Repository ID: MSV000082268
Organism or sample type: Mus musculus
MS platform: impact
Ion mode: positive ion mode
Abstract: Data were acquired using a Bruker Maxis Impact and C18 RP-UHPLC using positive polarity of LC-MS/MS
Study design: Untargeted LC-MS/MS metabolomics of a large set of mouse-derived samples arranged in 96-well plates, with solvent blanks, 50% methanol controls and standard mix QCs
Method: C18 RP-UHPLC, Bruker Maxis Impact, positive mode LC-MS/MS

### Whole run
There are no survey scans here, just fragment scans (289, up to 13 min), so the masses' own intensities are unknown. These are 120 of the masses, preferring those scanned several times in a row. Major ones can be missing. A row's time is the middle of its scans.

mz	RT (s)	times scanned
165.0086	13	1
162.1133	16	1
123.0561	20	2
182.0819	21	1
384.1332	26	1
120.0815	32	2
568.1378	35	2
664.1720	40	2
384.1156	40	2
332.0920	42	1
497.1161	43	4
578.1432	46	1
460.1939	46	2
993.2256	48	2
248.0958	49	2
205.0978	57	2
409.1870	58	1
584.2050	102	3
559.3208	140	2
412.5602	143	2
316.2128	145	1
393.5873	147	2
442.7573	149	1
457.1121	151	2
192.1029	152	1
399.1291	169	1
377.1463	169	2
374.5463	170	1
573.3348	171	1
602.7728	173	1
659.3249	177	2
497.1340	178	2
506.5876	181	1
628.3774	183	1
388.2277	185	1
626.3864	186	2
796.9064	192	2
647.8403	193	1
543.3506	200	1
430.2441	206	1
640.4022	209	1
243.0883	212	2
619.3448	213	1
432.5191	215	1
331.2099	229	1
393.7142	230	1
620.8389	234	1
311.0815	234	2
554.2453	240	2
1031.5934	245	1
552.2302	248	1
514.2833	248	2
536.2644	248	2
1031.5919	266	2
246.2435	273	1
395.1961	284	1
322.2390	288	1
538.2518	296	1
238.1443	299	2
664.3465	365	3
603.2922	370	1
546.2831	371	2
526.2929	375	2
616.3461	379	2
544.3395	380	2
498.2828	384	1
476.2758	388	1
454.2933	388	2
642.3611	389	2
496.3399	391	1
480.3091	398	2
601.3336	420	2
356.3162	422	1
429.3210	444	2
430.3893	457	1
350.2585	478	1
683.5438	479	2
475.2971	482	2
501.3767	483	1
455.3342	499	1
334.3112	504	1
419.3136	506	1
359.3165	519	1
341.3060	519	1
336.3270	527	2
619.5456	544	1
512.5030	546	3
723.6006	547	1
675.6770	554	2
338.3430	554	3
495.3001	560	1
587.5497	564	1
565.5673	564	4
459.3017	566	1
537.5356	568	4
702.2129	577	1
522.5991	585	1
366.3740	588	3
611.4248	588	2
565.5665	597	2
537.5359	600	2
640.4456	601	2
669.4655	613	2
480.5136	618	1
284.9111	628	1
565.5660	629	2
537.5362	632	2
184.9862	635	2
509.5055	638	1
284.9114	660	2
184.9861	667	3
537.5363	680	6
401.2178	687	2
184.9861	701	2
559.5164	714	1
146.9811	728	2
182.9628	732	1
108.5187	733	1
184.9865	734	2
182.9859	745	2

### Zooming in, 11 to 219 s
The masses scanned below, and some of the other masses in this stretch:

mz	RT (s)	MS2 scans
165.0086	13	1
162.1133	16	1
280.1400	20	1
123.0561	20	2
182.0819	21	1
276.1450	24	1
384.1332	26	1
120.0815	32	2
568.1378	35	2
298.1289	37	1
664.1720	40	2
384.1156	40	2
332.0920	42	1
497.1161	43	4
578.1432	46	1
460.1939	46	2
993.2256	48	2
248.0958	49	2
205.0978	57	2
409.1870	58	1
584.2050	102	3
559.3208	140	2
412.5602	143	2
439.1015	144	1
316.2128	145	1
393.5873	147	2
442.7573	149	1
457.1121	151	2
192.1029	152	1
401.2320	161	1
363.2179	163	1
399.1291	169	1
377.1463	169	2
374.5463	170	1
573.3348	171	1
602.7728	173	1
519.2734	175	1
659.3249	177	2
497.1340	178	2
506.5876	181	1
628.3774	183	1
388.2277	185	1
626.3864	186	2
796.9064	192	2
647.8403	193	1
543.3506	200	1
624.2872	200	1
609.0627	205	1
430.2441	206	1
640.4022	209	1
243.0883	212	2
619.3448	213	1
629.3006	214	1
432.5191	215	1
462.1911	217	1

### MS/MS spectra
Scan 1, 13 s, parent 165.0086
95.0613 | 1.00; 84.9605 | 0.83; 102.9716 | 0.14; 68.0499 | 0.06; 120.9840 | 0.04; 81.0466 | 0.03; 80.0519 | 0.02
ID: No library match. Formula: undetermined.

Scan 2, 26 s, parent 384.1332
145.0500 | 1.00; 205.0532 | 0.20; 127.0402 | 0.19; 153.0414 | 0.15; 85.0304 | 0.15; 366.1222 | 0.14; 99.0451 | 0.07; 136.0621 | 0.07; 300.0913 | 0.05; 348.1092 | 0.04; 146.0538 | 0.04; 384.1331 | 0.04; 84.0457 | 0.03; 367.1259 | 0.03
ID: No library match. Formula: undetermined. Mass differences fit H2O to 366.1222. By mass alone: 127.0402 C6H7O3+, 99.0451 C5H7O2+.

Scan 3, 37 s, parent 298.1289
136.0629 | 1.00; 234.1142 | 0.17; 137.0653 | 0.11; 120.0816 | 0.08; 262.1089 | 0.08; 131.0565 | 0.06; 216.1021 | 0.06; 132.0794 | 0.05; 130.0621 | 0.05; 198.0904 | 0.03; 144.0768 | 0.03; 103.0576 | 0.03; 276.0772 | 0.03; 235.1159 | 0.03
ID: Composition C14H20NO6+; not identified further. A better scan would help confirm this. Much of the strong signal is not assigned to this ion.

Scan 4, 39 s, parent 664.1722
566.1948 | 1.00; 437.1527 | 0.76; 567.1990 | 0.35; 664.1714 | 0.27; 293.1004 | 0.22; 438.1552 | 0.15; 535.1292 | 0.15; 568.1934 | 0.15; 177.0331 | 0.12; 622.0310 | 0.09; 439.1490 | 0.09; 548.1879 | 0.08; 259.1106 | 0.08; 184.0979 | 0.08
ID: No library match. Formula: undetermined. Mass differences fit H3PO4 to 566.1948, C5H7NO3 to 535.1292.

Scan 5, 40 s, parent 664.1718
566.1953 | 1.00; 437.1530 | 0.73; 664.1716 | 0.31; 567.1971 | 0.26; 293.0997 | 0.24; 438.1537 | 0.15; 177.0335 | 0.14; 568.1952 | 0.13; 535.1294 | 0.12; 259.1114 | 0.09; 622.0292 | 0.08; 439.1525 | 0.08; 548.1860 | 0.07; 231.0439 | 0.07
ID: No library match. Formula: undetermined. Mass differences fit H3PO4 to 566.1953, C5H7NO3 to 535.1294.

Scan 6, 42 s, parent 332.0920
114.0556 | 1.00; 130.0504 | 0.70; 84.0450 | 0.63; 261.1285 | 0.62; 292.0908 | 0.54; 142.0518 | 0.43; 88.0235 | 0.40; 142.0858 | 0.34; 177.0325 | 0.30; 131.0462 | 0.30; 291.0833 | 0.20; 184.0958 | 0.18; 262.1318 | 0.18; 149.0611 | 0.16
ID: Tentative composition C12H18N3O6S+. A better scan would help confirm this. Confidence 0.75.
Assigned peaks: 149.0611 C9H9O2+ (C3H9N3O4S lost); 142.0858 C7H12NO2+ (C5H6N2O4S lost); 131.0462 C4H7N2O3+; 130.0504 C5H8NO3+; 114.0556 C5H8NO2+; 84.0450 C4H6NO+

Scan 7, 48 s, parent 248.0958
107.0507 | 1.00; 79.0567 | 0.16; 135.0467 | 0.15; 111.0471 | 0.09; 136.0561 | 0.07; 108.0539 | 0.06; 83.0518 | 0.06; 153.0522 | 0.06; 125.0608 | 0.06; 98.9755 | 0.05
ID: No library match. Ranked ion formulas (unconfirmed): C10H18NO4S+ 0.08. By mass alone: 125.0608 C7H9O2+.

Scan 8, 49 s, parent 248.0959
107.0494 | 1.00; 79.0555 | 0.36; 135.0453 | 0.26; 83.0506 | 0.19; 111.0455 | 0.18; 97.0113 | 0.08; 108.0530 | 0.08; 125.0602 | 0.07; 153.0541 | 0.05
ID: Tentative composition C10H18NO4S+. Confidence 0.77.
Assigned peaks: 153.0541 C8H9O3+; 135.0453 C8H7O2+; 125.0602 C7H9O2+ (C3H9NO2S lost); 111.0455 C6H7O2+ (C4H11NO2S lost); 107.0494 C7H7O+; 97.0113 C5H5S+ (C5H13NO4 lost); 83.0506 C5H7O+ (C5H11NO3S lost); 79.0555 C6H7+ (C4H11NO4S lost)

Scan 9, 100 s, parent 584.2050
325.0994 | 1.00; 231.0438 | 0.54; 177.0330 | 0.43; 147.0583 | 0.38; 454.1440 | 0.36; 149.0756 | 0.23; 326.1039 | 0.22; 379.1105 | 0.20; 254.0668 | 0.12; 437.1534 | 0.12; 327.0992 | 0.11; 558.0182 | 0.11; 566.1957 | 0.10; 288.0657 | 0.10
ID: Tentative composition C21H38N5O10S2+. Confidence 0.52.
Assigned peaks: 566.1957 C21H36N5O9S2+ (H2O lost); 149.0756 C5H13N2OS+; 147.0583 C5H11N2OS+

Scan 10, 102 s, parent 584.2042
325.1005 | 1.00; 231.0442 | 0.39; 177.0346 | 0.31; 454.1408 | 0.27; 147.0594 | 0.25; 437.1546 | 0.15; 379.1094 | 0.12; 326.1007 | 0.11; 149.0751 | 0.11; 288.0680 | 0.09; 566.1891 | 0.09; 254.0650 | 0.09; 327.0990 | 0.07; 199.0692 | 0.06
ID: Tentative composition C21H38N5O10S2+. Confidence 0.52.
Assigned peaks: 454.1408 C18H24N5O7S+; 149.0751 C5H13N2OS+; 147.0594 C5H11N2OS+

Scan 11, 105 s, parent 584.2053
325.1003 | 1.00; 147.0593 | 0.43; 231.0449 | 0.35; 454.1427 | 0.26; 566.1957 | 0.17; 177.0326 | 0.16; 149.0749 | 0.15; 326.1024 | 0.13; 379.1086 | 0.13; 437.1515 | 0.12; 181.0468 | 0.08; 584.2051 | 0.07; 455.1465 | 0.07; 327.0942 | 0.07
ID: Tentative composition C21H38N5O10S2+. Confidence 0.52.
Assigned peaks: 584.2051 C21H38N5O10S2+ precursor; 566.1957 C21H36N5O9S2+ (H2O lost); 149.0749 C5H13N2OS+; 147.0593 C5H11N2OS+

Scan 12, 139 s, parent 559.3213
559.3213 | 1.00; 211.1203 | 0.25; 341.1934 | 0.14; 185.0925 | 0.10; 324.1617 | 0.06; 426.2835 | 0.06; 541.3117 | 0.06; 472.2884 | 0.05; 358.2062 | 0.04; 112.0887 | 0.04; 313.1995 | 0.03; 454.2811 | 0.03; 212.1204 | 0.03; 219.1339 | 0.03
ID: Likely formula C23H42N8O8 ([M+H]+, ion C23H43N8O8+). Confidence 0.73.
Assigned peaks: 559.3213 C23H43N8O8+ precursor; 541.3117 C23H41N8O7+ (H2O lost); 472.2884 C20H38N7O6+ (C3H5NO2 lost); 454.2811 C20H36N7O5+ (C3H7NO3 lost); 358.2062 C10H28N7O7+; 219.1339 C9H19N2O4+; 211.1203 C9H15N4O2+; 185.0925 C8H13N2O3+

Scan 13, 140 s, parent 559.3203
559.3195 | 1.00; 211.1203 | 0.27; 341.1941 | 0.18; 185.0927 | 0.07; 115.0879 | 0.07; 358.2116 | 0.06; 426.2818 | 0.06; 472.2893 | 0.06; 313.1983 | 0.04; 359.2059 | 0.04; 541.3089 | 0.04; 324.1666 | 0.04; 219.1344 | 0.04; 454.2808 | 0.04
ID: Likely formula C23H42N8O8 ([M+H]+, ion C23H43N8O8+). Confidence 0.73.
Assigned peaks: 559.3195 C23H43N8O8+ precursor; 541.3089 C23H41N8O7+ (H2O lost); 472.2893 C20H38N7O6+ (C3H5NO2 lost); 454.2808 C20H36N7O5+ (C3H7NO3 lost); 219.1344 C9H19N2O4+; 211.1203 C9H15N4O2+; 185.0927 C8H13N2O3+; 115.0879 C5H11N2O+

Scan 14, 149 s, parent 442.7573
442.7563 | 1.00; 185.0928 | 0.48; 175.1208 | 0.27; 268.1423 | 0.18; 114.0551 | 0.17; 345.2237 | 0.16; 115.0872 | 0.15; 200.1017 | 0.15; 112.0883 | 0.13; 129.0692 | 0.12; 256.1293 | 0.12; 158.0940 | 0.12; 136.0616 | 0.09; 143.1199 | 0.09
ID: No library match. Formula: undetermined. By mass alone: 115.0872 C5H11N2O+, 114.0551 C5H8NO2+.

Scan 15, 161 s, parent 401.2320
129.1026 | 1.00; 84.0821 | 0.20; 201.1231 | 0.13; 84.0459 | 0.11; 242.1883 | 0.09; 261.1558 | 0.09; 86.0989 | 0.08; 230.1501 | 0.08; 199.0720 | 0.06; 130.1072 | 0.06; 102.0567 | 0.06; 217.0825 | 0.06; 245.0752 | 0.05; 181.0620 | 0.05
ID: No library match. Formula: undetermined. By mass alone: 84.0821 C5H10N+, 84.0459 C4H6NO+.

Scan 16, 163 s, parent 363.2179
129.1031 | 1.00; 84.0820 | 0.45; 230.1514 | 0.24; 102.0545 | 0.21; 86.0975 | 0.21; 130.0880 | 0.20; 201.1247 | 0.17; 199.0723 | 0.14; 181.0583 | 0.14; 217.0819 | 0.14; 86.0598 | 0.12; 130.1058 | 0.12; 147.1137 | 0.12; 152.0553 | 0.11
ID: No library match. Formula: undetermined. By mass alone: 102.0545 C4H8NO2+, 86.0975 C5H12N+, 86.0598 C4H8NO+, 84.0820 C5H10N+.

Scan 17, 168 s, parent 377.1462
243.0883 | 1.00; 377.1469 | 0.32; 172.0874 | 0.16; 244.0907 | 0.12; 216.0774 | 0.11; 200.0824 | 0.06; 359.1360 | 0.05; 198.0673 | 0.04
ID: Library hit: Riboflavin; C17H20N4O6; [M+H]+; c12nc(=O)[nH]c(=O)c-1nc1cc(C)c(C)cc1n2CC(O)C(O)C(O)CO.
Assigned peaks: 377.1469 C17H21N4O6+ precursor; 359.1360 C17H19N4O5+ (H2O lost); 200.0824 C11H10N3O+ (C6H11NO5 lost); 198.0673 C11H8N3O+ (C6H13NO5 lost); 172.0874 C10H10N3+

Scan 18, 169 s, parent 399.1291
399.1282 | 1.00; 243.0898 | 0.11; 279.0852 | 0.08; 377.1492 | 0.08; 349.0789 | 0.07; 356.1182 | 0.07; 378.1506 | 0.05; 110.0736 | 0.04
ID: Comes out with scan 17, and together they fit one molecule, C17H20N4O6, as [M+H]+ there and [M+Na]+ here. Likely Riboflavin, Cc1cc2nc3c(=O)[nH]c(=O)nc-3n(CC(O)C(O)C(O)CO)c2cc1C (C17H20N4O6, [M+Na]+).

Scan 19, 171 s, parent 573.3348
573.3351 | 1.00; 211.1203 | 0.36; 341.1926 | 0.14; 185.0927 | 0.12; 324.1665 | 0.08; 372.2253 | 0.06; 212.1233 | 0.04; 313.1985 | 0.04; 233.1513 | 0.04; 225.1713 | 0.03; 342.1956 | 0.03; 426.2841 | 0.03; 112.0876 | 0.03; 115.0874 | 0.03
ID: Likely formula C24H44N8O8 ([M+H]+, ion C24H45N8O8+). Confidence 0.74.
Assigned peaks: 573.3351 C24H45N8O8+ precursor; 372.2253 C16H30N5O5+; 225.1713 C11H21N4O+; 211.1203 C9H15N4O2+; 185.0927 C8H13N2O3+; 115.0874 C5H11N2O+; 112.0876 C5H10N3+

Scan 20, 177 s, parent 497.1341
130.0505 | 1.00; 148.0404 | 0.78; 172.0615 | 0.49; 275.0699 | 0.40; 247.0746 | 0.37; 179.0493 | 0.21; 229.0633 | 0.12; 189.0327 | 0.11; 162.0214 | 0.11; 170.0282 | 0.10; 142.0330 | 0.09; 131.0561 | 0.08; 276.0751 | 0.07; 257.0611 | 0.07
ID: Likely formula C20H24N4O9S ([M+H]+, ion C20H25N4O9S+). Confidence 0.81.
Structure candidates for C20H24N4O9S [M+H]+, most likely first: CC(=O)NC(CCC(=O)NC(CSC(=O)c1ccccc1NC=O)C(=O)NCC(=O)O)C(=O)O (in silico) 0.10; other 0.90
Assigned peaks: 229.0633 C12H9N2O3+; 189.0327 C6H9N2O3S+; 172.0615 C7H10NO4+; 170.0282 C7H8NO2S+; 148.0404 C8H6NO2+; 142.0330 C6H8NOS+; 130.0505 C5H8NO3+

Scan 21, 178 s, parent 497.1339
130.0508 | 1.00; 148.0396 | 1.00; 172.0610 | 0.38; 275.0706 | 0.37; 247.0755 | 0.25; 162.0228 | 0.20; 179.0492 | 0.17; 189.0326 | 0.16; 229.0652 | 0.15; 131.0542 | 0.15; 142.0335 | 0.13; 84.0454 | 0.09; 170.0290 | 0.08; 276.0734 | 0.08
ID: Likely formula C20H24N4O9S ([M+H]+, ion C20H25N4O9S+). Confidence 0.80.
Structure candidates for C20H24N4O9S [M+H]+, most likely first: CC(=O)NC(CCC(=O)NC(CSC(=O)c1ccccc1NC=O)C(=O)NCC(=O)O)C(=O)O (in silico) 0.10; other 0.90
Assigned peaks: 189.0326 C6H9N2O3S+; 172.0610 C7H10NO4+; 162.0228 C5H8NO3S+; 148.0396 C8H6NO2+; 142.0335 C6H8NOS+; 130.0508 C5H8NO3+; 84.0454 C4H6NO+

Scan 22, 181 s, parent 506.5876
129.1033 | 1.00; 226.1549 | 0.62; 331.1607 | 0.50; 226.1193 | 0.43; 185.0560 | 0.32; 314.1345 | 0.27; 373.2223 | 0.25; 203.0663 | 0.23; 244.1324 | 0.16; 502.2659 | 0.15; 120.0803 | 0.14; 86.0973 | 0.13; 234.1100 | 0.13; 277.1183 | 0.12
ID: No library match. Formula: undetermined. By mass alone: 129.1033 C6H13N2O+, 86.0973 C5H12N+.

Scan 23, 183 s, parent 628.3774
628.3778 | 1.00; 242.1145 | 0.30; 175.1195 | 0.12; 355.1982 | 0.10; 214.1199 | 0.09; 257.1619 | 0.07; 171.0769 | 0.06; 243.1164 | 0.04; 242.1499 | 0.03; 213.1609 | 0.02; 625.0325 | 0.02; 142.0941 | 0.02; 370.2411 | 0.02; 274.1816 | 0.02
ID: Likely formula C27H49N9O8 ([M+H]+, ion C27H50N9O8+). Confidence 0.80.
Assigned peaks: 628.3778 C27H50N9O8+ precursor; 355.1982 C16H27N4O5+; 274.1816 C17H24NO2+; 257.1619 C11H21N4O3+; 214.1199 C9H16N3O3+; 213.1609 C11H21N2O2+; 175.1195 C6H15N4O2+; 171.0769 C7H11N2O3+

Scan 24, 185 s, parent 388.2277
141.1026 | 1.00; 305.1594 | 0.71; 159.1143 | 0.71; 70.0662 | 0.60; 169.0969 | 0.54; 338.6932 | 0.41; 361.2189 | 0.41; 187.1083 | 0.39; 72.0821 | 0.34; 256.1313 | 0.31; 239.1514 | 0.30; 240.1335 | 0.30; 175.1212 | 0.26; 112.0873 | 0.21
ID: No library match. Ranked ion formulas (unconfirmed): C18H34N3O4S+ 0.12. Mass differences fit HCN to 361.2189. By mass alone: 72.0821 C4H10N+, 70.0662 C4H8N+.

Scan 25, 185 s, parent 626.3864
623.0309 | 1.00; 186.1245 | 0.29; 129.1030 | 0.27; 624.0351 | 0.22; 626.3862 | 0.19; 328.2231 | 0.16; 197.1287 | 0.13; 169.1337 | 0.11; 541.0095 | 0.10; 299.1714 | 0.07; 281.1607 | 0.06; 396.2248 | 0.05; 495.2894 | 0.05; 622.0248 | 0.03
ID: Likely formula C29H51N7O8 ([M+H]+, ion C29H52N7O8+). Much of the strong signal is not assigned to this ion.

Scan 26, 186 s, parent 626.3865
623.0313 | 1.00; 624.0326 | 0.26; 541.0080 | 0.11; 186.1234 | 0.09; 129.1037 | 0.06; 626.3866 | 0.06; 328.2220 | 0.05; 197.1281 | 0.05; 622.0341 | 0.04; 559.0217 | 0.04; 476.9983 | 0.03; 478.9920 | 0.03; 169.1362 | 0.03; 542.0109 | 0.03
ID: Likely formula C29H51N7O8 ([M+H]+, ion C29H52N7O8+). Much of the strong signal is not assigned to this ion.

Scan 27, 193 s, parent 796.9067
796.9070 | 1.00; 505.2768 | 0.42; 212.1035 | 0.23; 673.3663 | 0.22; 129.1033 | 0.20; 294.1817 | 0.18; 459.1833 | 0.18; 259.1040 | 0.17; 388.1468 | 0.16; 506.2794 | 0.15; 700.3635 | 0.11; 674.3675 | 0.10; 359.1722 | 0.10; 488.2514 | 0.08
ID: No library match. Formula: undetermined. By mass alone: 129.1033 C6H13N2O+.

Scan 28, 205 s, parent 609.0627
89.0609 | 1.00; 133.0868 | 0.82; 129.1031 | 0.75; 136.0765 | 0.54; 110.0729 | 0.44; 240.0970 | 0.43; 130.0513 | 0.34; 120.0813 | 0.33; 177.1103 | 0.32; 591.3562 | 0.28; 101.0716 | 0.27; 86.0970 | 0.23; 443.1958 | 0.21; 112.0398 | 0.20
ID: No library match. Formula: undetermined. By mass alone: 120.0813 C8H10N+, 112.0398 C5H6NO2+, 101.0716 C4H9N2O+, 89.0609 C4H9O2+, 86.0970 C5H12N+.

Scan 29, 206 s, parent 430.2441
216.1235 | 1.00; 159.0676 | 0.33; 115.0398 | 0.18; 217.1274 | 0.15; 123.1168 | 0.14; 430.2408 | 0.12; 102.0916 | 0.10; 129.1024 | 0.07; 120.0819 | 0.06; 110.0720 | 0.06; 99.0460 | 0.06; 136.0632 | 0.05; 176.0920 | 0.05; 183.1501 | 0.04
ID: Likely COC(=O)CCC(=O)OCCN1C(C)(C)CC(OC(=O)CCC(=O)OC)CC1(C)C (C21H35NO8, [M+H]+). Confidence 0.77.
Structure candidates for C21H35NO8 [M+H]+, most likely first: COC(=O)CCC(=O)OCCN1C(C)(C)CC(OC(=O)CCC(=O)OC)CC1(C)C 0.77; other 0.23
Assigned peaks: 430.2408 C21H36NO8+ precursor; 216.1235 C10H18NO4+; 176.0920 C7H14NO4+; 159.0676 C10H9NO+•; 123.1168 C9H15+; 120.0819 C8H10N+; 115.0398 C5H7O3+ from *C(=O)CCC(=O)OC; 102.0916 C5H12NO+

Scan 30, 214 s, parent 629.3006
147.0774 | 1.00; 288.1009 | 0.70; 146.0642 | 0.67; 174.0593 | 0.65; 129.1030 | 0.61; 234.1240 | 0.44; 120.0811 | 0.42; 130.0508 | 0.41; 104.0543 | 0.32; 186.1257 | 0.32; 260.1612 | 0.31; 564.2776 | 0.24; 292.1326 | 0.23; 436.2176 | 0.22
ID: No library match. Formula: undetermined. By mass alone: 130.0508 C5H8NO3+, 120.0811 C8H10N+.

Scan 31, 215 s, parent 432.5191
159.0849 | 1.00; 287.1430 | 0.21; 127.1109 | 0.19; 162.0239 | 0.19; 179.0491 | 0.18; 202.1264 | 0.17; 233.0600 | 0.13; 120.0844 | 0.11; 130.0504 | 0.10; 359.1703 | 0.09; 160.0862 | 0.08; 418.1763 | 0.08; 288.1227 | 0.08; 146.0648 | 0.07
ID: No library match. Formula: undetermined. By mass alone: 130.0504 C5H8NO3+.

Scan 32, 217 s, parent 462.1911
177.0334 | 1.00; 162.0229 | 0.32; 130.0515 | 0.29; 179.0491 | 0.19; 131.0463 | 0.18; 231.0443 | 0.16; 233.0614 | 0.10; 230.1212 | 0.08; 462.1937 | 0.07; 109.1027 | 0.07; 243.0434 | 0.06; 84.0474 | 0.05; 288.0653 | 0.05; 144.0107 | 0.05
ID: Likely formula C19H31N3O8S ([M+H]+, ion C19H32N3O8S+). Confidence 0.86.
Assigned peaks: 462.1937 C19H32N3O8S+ precursor; 288.0653 C10H14N3O5S+ (C9H18O3 lost); 230.1212 C11H20NO2S+; 162.0229 C5H8NO3S+; 131.0463 C4H7N2O3+; 130.0515 C5H8NO3+; 109.1027 C8H13+

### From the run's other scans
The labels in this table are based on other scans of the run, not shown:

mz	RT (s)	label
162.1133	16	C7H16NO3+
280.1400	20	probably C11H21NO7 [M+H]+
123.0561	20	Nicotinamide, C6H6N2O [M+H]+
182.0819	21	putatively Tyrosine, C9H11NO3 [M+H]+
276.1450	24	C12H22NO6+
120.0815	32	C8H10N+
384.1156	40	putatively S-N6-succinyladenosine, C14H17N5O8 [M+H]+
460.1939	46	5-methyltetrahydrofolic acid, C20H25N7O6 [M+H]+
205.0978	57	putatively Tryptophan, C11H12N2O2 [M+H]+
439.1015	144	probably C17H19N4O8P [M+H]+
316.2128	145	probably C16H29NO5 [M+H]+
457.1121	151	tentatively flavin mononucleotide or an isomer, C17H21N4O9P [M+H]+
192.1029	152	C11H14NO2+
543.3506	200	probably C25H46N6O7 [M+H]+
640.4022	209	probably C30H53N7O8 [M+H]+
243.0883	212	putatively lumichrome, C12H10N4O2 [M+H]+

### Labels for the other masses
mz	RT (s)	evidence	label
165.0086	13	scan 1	no label
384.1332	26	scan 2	no label
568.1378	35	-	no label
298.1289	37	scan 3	probably C14H20NO6+ (the spectrum may be mixed)
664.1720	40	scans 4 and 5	no label
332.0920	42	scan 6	tentatively C12H18N3O6S+
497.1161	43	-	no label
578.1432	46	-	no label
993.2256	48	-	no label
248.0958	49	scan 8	tentatively C10H18NO4S+
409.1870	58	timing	probably [2M+H]+ of the molecule that gives 205.0978 (putatively Tryptophan)
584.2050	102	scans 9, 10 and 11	tentatively C21H38N5O10S2+
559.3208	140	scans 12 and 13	probably C23H42N8O8 [M+H]+
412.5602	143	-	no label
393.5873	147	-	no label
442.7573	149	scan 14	no label
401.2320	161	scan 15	no label
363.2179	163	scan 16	no label
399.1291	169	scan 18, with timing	probably [M+Na]+ of the molecule that gives 377.1463 (putatively Riboflavin)
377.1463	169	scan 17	putatively Riboflavin, C17H20N4O6 [M+H]+
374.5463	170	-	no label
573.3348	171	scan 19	probably C24H44N8O8 [M+H]+
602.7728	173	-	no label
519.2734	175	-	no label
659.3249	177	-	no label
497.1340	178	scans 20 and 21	probably C20H24N4O9S [M+H]+
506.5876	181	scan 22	no label
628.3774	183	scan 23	probably C27H49N9O8 [M+H]+
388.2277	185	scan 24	no label
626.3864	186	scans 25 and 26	probably C29H51N7O8 [M+H]+ (the spectrum may be mixed)
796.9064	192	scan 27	no label
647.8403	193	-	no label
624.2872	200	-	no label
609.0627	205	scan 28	no label
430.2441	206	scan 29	likely COC(=O)CCC(=O)OCCN1C(C)(C)CC(OC(=O)CCC(=O)OC)CC1(C)C, C21H35NO8 [M+H]+, usually a lab contaminant
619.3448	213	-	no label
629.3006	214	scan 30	no label
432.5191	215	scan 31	no label
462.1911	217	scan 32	probably C19H31N3O8S [M+H]+

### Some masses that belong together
- At 57 s, 2 masses probably come from one molecule, putatively Tryptophan (C11H12N2O2): 205.0978 [M+H]+ and 409.1870 [2M+H]+.
- At 169 s, 2 masses probably come from one molecule, putatively Riboflavin (C17H20N4O6): 377.1463 [M+H]+ and 399.1291 [M+Na]+.